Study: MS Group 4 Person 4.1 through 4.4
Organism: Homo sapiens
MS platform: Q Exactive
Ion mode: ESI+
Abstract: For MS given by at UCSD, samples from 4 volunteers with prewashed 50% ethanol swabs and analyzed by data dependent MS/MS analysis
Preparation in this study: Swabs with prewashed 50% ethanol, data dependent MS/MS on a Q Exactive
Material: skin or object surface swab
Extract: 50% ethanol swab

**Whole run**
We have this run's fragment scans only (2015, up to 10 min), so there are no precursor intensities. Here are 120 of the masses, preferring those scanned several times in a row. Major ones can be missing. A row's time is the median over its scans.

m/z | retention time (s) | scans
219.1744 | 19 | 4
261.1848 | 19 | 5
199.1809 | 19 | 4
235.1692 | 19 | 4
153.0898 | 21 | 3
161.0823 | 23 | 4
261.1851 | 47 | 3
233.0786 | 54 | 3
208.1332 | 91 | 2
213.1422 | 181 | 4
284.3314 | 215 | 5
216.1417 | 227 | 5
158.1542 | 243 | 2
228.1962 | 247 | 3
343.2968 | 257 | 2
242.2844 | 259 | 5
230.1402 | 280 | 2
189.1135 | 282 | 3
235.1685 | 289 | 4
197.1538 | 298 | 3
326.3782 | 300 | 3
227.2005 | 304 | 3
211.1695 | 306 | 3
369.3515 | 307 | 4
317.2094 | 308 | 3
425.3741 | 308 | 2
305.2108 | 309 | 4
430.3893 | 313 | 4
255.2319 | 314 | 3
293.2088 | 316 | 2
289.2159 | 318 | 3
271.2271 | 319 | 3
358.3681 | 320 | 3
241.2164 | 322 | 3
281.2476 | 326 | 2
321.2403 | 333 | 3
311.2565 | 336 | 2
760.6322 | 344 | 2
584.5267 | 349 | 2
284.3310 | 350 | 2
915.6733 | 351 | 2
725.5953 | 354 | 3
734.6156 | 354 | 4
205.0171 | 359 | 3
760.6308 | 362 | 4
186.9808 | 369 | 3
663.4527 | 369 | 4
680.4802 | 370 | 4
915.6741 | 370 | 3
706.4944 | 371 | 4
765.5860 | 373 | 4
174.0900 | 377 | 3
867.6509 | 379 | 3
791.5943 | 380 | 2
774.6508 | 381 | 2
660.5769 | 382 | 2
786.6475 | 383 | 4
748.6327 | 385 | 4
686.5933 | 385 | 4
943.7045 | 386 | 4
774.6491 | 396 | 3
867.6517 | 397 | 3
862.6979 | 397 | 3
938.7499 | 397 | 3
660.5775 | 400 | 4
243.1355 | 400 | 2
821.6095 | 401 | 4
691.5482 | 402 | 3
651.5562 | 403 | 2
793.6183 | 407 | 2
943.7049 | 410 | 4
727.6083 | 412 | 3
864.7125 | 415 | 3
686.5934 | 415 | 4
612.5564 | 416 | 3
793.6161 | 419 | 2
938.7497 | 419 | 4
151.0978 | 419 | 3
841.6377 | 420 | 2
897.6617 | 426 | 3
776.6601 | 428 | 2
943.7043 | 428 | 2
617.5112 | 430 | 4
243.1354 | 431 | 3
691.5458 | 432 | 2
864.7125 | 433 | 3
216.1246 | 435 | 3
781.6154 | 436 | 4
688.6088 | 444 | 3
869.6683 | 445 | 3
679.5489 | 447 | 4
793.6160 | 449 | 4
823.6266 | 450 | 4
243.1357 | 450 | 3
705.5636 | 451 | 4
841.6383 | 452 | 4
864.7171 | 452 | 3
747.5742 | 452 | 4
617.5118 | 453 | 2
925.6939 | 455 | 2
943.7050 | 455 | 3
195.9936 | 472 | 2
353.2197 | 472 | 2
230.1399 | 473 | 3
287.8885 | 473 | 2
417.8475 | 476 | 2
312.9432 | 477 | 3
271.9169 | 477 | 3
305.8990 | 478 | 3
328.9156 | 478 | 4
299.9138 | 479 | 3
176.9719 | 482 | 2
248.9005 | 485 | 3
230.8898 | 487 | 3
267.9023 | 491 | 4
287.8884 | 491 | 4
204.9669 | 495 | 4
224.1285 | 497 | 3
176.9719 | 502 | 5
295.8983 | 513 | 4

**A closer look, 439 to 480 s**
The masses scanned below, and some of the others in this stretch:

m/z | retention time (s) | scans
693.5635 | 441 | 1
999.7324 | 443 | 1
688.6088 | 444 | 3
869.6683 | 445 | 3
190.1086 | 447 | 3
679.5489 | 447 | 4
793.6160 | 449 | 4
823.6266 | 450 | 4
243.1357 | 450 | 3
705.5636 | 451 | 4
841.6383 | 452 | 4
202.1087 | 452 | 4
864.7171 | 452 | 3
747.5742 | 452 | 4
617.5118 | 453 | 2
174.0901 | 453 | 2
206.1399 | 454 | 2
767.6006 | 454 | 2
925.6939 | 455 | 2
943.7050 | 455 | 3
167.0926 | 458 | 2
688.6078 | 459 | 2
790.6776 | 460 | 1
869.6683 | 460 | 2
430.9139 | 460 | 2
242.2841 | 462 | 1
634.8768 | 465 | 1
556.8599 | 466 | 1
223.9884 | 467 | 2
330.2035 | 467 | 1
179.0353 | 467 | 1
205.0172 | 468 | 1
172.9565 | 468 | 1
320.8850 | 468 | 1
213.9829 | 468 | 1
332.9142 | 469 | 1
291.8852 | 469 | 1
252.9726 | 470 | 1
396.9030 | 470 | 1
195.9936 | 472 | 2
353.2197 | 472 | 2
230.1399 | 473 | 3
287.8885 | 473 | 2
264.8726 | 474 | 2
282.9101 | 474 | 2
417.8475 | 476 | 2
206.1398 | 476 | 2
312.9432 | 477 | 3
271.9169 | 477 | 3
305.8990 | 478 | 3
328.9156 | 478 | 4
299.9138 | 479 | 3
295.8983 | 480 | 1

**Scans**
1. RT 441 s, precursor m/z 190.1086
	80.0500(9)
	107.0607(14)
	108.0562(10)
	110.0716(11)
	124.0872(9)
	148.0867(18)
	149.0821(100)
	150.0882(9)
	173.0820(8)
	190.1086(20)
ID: Composition C9H12N5+; not identified further.
Fragment ions:
190.1086 precursor
173.0820 C9H9N4+
149.0821 C7H9N4+
148.0867 C8H10N3+
124.0872 C6H10N3+
110.0716 C5H8N3+
108.0562 C5H6N3+
107.0607 C6H7N2+
80.0500 C5H6N+

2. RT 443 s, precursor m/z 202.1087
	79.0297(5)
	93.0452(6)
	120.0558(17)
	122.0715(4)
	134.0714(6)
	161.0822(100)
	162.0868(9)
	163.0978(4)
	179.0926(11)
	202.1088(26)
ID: Composition C10H12N5+; not identified further.
Fragment ions:
202.1088 precursor
163.0978 C8H11N4+
161.0822 C8H9N4+
134.0714 C7H8N3+
122.0715 C6H8N3+
120.0558 C6H6N3+
93.0452 C5H5N2+
79.0297 C4H3N2+

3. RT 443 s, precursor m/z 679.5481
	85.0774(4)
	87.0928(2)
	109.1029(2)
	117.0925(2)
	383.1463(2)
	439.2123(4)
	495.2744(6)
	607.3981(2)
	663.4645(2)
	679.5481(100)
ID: Composition C39H76NaO7+; not identified further. This ion alone may not settle the call.

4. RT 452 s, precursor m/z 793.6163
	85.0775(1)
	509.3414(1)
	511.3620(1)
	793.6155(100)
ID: Composition C45H86NaO9+; not identified further. This ion alone may not settle the call.

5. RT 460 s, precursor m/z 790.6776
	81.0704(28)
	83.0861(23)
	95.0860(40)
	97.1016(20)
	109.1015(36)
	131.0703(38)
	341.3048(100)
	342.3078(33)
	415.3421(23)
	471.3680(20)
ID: C45H92NO9+; most likely C45H88O9 as [M+NH4]+. No structure assigned. Likely class: Glycerolipids.
Fragment ions:
415.3421 C24H47O5+
131.0703 C6H11O3+
109.1015 C8H13+
97.1016 C7H13+
95.0860 C7H11+
83.0861 C6H11+
81.0704 C6H9+

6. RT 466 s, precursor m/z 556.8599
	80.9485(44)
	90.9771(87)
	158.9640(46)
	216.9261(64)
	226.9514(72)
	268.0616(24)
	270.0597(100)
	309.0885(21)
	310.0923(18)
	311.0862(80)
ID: Likely inorganic or metal-containing ion.

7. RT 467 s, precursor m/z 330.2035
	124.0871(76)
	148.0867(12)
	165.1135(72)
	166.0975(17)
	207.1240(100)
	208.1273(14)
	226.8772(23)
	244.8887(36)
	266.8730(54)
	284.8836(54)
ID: Low-mass fragments fit 124.0871 C6H10N3+. No confident formula. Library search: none.

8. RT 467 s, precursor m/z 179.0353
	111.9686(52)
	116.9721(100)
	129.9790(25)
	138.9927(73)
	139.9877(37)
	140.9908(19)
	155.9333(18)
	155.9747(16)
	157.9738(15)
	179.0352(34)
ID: Likely inorganic or metal-containing ion.

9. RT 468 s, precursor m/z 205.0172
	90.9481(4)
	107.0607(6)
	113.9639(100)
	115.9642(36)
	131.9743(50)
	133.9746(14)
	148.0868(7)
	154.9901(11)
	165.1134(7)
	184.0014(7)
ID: Likely inorganic or metal-containing ion.

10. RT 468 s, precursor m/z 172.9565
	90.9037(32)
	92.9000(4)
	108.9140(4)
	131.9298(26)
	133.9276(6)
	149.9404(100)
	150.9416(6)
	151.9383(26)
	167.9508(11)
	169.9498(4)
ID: Likely inorganic or metal-containing ion.

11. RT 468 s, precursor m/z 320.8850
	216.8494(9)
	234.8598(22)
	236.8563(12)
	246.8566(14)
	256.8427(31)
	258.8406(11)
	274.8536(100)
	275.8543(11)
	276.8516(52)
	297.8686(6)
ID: Likely inorganic or metal-containing ion.

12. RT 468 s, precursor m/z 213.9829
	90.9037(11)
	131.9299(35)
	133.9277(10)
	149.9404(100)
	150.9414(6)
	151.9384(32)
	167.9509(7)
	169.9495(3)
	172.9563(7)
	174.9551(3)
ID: Likely inorganic or metal-containing ion.

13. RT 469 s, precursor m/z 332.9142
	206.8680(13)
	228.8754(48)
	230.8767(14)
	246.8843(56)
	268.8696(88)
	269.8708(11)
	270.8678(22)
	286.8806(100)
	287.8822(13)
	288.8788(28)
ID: Likely inorganic or metal-containing ion.

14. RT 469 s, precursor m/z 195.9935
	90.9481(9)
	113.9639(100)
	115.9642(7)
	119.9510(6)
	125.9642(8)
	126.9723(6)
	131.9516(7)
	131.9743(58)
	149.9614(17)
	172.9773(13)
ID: Likely inorganic or metal-containing ion.

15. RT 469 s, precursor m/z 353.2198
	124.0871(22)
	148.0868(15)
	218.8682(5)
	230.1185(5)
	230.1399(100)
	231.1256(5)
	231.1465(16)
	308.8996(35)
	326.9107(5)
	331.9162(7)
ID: Probably not a sample metabolite as such: magnesium adduct ion, MgC13H35N3O4S+.

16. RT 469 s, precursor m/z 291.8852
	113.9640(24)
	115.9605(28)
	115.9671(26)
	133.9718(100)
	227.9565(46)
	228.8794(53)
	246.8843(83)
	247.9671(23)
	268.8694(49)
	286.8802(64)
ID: Likely inorganic or metal-containing ion.

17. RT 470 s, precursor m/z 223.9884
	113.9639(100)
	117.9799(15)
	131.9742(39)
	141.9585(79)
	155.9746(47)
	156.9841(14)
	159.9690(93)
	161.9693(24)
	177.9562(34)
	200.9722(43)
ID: Likely inorganic or metal-containing ion.

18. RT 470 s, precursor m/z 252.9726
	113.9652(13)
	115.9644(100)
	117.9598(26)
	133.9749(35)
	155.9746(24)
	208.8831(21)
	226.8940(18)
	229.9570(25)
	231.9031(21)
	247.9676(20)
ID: Likely inorganic or metal-containing ion.

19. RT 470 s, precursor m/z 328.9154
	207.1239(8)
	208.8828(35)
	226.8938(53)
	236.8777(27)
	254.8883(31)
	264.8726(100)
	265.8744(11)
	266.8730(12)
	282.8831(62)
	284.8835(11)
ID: Likely inorganic or metal-containing ion.

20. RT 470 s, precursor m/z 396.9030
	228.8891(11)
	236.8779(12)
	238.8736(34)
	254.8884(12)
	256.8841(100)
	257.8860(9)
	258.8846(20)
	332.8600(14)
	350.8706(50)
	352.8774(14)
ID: Likely inorganic or metal-containing ion.

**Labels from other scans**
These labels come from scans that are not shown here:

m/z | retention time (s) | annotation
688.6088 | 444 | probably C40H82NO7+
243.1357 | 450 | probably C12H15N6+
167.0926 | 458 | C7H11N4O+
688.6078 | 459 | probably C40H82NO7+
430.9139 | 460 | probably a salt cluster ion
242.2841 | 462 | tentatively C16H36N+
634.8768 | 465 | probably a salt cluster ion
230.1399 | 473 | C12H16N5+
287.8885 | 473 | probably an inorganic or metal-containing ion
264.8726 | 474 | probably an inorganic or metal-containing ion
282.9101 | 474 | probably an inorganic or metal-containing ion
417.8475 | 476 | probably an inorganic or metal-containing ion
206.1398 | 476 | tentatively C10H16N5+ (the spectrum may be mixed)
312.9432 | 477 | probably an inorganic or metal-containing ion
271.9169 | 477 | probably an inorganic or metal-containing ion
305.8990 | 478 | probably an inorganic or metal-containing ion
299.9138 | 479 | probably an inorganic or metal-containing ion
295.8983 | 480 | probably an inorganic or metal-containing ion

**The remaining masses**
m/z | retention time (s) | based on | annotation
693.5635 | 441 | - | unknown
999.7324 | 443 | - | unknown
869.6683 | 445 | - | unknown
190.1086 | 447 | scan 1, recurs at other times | C9H12N5+ (perhaps background, or a peak's tail)
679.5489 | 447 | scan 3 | probably C39H76NaO7+
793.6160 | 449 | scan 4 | probably C45H86NaO9+
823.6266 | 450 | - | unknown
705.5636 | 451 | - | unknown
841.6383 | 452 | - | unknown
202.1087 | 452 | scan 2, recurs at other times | C10H12N5+ (perhaps background, or a peak's tail)
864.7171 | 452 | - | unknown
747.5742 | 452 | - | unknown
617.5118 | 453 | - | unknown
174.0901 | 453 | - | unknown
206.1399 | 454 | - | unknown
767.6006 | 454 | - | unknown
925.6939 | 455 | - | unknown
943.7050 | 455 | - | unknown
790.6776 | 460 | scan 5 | probably C45H88O9 [M+NH4]+
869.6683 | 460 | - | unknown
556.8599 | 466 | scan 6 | probably an inorganic or metal-containing ion
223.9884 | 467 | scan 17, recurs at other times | probably an inorganic or metal-containing ion (perhaps background, or a peak's tail)
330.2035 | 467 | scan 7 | unknown
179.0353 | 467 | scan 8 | probably an inorganic or metal-containing ion
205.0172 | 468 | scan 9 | probably an inorganic or metal-containing ion
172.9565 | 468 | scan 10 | probably an inorganic or metal-containing ion
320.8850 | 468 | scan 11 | probably an inorganic or metal-containing ion
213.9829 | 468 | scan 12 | probably an inorganic or metal-containing ion
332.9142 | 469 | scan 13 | probably an inorganic or metal-containing ion
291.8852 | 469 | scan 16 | probably an inorganic or metal-containing ion
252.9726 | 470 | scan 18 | probably an inorganic or metal-containing ion
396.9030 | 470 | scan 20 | probably an inorganic or metal-containing ion
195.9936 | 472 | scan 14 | probably an inorganic or metal-containing ion
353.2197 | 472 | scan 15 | probably a magnesium adduct ion
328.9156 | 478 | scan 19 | probably an inorganic or metal-containing ion